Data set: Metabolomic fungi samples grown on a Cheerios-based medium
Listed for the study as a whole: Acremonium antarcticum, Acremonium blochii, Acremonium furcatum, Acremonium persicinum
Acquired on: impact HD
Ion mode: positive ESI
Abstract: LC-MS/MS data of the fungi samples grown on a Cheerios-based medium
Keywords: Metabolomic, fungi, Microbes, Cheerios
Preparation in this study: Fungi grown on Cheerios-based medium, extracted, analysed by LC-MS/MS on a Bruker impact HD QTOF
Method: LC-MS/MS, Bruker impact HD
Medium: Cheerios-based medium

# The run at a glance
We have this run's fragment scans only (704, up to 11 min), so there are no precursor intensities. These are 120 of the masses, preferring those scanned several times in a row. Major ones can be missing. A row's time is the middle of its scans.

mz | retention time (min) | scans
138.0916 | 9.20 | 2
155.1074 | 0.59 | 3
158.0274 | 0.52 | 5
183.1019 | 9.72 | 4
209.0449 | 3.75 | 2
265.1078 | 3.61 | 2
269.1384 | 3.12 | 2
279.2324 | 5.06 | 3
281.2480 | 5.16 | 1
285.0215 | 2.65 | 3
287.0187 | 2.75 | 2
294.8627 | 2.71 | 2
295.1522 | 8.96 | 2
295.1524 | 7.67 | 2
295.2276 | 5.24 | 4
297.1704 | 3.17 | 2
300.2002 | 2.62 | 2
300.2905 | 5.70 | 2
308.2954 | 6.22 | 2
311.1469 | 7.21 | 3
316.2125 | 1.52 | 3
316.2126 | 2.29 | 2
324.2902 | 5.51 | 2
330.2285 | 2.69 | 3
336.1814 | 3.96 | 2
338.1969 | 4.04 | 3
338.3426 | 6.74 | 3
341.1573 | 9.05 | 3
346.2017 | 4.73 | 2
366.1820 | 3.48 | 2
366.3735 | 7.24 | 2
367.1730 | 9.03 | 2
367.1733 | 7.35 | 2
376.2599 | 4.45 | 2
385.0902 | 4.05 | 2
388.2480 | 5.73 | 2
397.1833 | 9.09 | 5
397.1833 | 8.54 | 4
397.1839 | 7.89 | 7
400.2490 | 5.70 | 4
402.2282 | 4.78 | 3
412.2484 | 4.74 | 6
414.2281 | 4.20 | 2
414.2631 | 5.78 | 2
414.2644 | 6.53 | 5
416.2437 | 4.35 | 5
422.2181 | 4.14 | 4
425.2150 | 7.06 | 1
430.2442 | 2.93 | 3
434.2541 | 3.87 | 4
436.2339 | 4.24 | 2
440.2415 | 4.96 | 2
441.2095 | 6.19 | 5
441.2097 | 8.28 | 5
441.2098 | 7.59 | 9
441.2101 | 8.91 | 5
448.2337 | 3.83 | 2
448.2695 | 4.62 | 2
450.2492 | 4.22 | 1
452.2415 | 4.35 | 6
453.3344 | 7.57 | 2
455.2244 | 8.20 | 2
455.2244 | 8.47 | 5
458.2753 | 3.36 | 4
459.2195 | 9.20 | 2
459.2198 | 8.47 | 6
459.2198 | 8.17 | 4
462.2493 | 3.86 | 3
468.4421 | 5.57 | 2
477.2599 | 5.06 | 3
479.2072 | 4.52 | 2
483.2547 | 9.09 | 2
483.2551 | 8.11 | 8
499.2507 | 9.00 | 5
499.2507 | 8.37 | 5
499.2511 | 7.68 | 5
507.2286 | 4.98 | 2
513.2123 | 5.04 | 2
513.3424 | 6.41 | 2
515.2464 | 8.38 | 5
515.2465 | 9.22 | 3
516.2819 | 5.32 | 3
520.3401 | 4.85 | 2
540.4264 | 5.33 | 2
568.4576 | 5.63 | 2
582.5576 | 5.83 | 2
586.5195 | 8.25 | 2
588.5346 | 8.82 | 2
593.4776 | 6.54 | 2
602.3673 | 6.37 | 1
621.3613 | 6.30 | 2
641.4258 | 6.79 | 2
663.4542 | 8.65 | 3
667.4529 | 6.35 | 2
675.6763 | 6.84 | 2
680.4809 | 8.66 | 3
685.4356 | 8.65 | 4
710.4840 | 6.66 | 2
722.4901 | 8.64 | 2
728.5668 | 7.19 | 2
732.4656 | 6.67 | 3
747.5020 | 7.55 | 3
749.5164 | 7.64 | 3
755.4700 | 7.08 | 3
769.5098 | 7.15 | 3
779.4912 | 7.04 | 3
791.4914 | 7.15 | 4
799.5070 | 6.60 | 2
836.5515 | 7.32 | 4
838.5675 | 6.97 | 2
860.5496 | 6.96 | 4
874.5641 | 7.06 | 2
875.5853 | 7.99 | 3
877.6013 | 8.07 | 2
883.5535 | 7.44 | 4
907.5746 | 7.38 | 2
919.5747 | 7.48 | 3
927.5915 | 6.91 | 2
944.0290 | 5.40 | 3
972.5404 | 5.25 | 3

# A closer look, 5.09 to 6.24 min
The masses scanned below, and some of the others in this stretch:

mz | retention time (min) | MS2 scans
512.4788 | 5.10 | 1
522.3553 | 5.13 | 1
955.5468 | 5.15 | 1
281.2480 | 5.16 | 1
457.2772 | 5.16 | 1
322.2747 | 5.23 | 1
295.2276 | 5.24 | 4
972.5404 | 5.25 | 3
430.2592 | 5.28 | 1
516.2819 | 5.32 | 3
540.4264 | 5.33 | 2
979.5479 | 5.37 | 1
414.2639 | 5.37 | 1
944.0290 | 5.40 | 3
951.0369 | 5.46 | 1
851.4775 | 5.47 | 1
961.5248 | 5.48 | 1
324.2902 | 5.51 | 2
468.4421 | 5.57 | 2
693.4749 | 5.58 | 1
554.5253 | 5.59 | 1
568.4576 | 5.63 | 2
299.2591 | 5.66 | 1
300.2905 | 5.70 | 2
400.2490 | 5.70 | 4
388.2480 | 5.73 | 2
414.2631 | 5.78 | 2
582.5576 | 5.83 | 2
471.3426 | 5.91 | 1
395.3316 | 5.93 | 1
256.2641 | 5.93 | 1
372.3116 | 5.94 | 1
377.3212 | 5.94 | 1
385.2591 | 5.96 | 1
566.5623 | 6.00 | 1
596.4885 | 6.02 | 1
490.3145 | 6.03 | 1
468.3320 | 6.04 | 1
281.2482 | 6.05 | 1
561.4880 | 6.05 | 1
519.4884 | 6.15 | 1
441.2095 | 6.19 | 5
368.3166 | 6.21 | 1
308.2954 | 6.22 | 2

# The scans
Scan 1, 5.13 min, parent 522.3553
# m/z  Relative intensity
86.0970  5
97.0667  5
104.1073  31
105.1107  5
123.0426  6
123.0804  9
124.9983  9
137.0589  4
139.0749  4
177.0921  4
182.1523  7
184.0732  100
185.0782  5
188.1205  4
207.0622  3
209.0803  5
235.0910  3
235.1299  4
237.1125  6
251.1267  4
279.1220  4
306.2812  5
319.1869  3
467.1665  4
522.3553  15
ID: lysophosphatidylcholine; LPC 18:1; C26H52NO7P; [M+H]+.

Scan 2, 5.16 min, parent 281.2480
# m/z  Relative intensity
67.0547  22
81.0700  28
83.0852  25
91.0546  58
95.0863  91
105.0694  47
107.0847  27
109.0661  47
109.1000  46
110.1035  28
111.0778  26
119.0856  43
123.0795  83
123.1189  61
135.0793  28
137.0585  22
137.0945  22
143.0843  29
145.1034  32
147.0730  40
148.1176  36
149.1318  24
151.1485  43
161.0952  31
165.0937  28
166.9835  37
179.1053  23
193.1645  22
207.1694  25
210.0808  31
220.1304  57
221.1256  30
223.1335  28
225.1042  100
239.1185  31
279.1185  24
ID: Best ion formula, uncertain: C18H33O2+. Much of the strong signal is not assigned to this ion.

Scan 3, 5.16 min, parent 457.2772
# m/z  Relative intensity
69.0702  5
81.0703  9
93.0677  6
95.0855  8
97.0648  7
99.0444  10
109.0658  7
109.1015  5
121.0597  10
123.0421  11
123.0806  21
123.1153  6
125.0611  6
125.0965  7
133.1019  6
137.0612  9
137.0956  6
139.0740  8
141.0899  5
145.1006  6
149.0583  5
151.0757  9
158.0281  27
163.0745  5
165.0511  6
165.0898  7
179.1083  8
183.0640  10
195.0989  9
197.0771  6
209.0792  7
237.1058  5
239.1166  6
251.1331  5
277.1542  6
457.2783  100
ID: Small ions: 151.0757 C9H11O2+, 99.0444 C5H7O2+, 97.0648 C6H9O+, 95.0855 C7H11+, 81.0703 C6H9+.

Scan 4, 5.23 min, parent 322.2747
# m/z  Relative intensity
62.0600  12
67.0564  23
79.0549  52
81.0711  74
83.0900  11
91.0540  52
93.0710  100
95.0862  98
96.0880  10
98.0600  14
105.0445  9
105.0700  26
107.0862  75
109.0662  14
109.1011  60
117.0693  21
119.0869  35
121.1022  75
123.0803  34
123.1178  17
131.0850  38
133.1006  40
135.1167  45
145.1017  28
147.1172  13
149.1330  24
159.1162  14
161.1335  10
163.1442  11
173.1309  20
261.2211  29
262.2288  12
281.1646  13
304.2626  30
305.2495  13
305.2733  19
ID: C20H36NO2+; most likely C20H35NO2 as [M+H]+. No structure assigned.

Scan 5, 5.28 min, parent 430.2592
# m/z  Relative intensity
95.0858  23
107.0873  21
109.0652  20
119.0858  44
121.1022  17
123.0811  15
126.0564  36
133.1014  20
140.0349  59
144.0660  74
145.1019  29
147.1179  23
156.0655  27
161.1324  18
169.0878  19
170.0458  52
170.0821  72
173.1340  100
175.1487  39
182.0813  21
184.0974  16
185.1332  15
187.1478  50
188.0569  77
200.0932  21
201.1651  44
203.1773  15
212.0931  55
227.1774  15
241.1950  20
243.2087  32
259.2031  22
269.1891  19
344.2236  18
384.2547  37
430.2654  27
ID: Losses from the precursor: CH2O2 to 384.2547. C25H36NO5+; most likely C25H35NO5 as [M+H]+. No structure assigned.
Chance of each structure for C25H35NO5 [M+H]+: CC1=CC2CC(C)CCC2C2(C)C(=C3C(=O)C(CO)N(C)C3=O)OC(C=CC(C)O)C12 0.14; not listed 0.86

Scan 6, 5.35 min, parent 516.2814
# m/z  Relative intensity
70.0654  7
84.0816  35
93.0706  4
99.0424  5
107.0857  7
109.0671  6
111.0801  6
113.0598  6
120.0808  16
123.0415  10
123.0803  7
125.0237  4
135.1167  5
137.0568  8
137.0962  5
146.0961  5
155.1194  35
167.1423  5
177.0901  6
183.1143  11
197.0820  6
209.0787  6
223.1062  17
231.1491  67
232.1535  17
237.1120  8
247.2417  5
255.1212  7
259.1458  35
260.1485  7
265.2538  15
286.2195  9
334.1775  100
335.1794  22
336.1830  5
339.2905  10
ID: Ion formula C26H38N5O6+; adduct and structure open.

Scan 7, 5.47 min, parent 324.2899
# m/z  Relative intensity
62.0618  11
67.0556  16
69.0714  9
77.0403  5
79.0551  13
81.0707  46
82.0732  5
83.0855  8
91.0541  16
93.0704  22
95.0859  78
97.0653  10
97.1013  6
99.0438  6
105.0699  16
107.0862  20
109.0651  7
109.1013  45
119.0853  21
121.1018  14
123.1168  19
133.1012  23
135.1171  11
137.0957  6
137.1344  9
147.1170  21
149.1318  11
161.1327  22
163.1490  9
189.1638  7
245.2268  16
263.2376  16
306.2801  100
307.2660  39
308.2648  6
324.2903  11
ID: Ion formula C20H38NO2+; adduct and structure open.

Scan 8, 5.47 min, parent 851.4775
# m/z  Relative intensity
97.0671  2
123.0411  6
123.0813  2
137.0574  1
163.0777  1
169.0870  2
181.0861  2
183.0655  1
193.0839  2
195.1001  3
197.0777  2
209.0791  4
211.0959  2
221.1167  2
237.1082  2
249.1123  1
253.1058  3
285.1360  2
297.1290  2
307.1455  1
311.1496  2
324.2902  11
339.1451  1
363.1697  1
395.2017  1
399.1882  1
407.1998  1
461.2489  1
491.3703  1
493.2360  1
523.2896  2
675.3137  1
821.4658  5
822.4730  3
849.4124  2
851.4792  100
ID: Losses from the precursor: CH2O to 821.4658.

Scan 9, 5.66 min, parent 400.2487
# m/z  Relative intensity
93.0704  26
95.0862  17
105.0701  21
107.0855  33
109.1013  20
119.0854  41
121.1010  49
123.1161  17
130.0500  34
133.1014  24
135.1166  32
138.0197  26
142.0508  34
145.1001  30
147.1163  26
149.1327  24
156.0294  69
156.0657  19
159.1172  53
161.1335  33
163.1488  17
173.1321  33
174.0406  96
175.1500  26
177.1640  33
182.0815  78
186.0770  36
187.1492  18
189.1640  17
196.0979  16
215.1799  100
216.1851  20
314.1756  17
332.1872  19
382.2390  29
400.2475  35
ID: C24H34NO4+; most likely C24H33NO4 as [M+H]+. No structure assigned.
Chance of each structure for C24H33NO4 [M+H]+: Beauversetin, CC=CC=CC1C(C)=CC2CC(C)CCC2C1(C)C(O)=C1C(=O)NC(CO)C1=O 0.20; Altersetin, CC=CC=CC1C=CC2CC(C)CCC2C1(C)C(=O)C1=C(O)C(C(C)O)NC1=O 0.09; not listed 0.71

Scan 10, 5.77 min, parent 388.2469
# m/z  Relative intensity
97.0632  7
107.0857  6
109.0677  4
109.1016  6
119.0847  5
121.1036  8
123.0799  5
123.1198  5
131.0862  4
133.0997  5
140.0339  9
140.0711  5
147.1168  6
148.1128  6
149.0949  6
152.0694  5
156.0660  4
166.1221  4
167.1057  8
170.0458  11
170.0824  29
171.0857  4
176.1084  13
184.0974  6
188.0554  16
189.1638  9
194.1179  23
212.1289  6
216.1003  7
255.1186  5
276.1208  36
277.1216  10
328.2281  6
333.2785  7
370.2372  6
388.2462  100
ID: Ion formula C21H35NNaO4+; adduct and structure open. Another ion of the same compound would help confirm this.

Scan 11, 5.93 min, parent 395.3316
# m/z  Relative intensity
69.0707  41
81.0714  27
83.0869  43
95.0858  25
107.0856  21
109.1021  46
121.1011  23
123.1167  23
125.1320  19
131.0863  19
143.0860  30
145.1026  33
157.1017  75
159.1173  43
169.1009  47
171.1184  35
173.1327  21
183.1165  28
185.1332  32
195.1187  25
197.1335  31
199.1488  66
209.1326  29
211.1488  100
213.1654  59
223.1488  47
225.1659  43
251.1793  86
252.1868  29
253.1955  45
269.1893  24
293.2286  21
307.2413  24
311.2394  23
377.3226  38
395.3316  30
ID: Ion formula C28H43O+; adduct and structure open. Class: Steroids and steroid derivatives.
Chance of each structure: Cerevisterol, CC(C)C(C)C=CC(C)C1CCC2C3=CC(O)C4(O)CC(O)CCC4(C)C3CCC21C as [M+H-2H2O]+ 0.17; ergosta-5,7,22,24(28)-tetraen-3beta-ol, C=C(C=CC(C)C1CCC2C3=CC=C4CC(O)CCC4(C)C3CCC21C)C(C)C as [M+H]+ 0.14; 2beta,3beta,12alpha-trihydroxyergosta-7,22-diene, CC(C)C(C)C=CC(C)C1CCC2C3=CCC4CC(O)C(O)CC4(C)C3CC(O)C21C as [M+H-2H2O]+ 0.06; not listed 0.63

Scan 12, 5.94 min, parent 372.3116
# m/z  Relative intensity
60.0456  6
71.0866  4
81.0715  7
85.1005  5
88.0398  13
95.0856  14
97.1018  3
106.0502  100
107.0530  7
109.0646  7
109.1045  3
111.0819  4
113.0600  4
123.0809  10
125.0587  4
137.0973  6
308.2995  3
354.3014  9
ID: Ion formula C21H42NO4+; adduct and structure open. Class: Carboxylic acids and derivatives.

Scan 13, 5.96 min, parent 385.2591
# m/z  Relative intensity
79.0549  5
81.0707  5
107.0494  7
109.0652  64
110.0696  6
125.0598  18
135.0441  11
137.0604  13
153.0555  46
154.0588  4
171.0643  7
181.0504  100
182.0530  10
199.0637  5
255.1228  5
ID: C21H37O6+; most likely C21H36O6 as [M+H]+. No structure assigned.
Chance of each structure for C21H36O6 [M+H]+: tributyl cyclohexane-1,2,3-tricarboxylate, CCCCOC(=O)C1CCCC(C(=O)OCCCC)C1C(=O)OCCCC 0.22; tributyl cyclohexane-1,2,4-tricarboxylate, CCCCOC(=O)C1CCC(C(=O)OCCCC)C(C(=O)OCCCC)C1 0.15; tris(2-methylpropyl) cyclohexane-1,2,3-tricarboxylate, CC(C)COC(=O)C1CCCC(C(=O)OCC(C)C)C1C(=O)OCC(C)C 0.09; tributyl cyclohexane-1,3,5-tricarboxylate, CCCCOC(=O)C1CC(C(=O)OCCCC)CC(C(=O)OCCCC)C1 0.06; tris(2-methylpropyl) cyclohexane-1,2,4-tricarboxylate, CC(C)COC(=O)C1CCC(C(=O)OCC(C)C)C(C(=O)OCC(C)C)C1 0.06; not listed 0.42

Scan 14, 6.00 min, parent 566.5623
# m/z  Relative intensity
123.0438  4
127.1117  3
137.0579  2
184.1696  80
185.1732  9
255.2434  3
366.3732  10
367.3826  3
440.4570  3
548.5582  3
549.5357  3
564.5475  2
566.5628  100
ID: C35H72N3O2+; most likely C35H71N3O2 as [M+H]+. No structure assigned. Class: Fatty Acyls.
Chance of each structure for C35H71N3O2 [M+H]+: CCCCCCCCCCCCCCCCCCCC(=O)NCCCCNCCCNC(=O)CCCCCCC (in silico) 0.14; not listed 0.86

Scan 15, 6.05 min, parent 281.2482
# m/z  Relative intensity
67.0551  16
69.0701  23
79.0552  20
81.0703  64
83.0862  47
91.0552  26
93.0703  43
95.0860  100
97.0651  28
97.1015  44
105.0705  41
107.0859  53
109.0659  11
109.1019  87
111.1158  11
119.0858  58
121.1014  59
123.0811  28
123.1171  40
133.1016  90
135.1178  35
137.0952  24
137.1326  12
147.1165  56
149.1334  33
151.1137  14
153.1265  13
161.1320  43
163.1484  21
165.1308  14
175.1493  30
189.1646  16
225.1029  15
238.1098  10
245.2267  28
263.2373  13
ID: Ion formula C18H33O2+; adduct and structure open. Class: Fatty Acyls.

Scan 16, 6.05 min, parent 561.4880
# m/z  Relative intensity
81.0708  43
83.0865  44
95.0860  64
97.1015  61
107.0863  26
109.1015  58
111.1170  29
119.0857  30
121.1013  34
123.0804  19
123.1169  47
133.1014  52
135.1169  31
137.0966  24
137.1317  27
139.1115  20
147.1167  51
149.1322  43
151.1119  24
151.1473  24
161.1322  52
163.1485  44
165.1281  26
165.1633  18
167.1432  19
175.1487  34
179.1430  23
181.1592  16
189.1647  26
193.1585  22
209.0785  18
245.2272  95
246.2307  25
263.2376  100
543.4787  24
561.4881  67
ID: Ion formula C36H65O4+; adduct and structure open. Class: Fatty Acyls.

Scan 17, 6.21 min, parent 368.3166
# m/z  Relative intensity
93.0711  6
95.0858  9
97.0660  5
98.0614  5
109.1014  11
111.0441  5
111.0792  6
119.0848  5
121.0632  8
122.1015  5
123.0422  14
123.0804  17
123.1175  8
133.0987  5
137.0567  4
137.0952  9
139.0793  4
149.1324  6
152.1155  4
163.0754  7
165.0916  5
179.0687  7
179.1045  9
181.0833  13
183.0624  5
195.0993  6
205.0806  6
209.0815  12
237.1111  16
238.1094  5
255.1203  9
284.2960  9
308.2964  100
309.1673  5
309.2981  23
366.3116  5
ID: Losses from the precursor: C2H4O2 to 308.2964. C22H42NO3+; most likely C22H41NO3 as [M+H]+. No structure assigned.

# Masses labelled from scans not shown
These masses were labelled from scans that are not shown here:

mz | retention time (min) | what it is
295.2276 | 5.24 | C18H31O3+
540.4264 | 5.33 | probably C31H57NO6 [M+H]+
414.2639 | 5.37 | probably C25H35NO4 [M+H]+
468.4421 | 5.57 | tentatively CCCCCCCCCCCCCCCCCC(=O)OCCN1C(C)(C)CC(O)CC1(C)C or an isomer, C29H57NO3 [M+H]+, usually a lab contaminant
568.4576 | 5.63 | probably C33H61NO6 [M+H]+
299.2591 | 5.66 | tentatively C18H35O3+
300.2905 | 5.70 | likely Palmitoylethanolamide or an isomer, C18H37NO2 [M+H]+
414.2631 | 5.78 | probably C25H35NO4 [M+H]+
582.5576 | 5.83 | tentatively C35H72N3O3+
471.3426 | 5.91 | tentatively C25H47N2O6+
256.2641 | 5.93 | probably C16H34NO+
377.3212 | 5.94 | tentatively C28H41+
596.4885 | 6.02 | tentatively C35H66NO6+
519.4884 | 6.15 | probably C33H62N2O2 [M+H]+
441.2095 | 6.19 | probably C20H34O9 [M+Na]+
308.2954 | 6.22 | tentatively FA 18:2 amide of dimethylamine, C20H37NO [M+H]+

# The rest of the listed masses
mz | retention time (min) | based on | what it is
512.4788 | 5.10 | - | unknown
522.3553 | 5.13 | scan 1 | LPC 18:1, C26H52NO7P [M+H]+
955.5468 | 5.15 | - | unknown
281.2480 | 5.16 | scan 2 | tentatively C18H33O2+ (the spectrum may be mixed)
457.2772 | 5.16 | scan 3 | unknown
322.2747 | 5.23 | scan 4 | probably C20H35NO2 [M+H]+
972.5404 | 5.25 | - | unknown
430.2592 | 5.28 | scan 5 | probably C25H35NO5 [M+H]+
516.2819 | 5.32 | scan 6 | C26H38N5O6+
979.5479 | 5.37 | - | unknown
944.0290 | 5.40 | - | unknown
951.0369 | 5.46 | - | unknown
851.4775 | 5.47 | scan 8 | unknown
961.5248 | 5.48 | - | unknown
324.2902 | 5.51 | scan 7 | C20H38NO2+
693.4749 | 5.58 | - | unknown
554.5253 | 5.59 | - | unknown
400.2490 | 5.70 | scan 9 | probably C24H33NO4 [M+H]+
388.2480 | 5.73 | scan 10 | probably C21H35NNaO4+
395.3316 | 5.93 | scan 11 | C28H43O+
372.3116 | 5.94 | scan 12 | C21H42NO4+
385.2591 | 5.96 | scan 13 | probably C21H36O6 [M+H]+
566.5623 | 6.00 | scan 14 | probably C35H71N3O2 [M+H]+
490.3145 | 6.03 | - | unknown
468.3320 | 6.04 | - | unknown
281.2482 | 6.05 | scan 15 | C18H33O2+
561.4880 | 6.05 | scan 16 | C36H65O4+
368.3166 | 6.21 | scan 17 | probably C22H41NO3 [M+H]+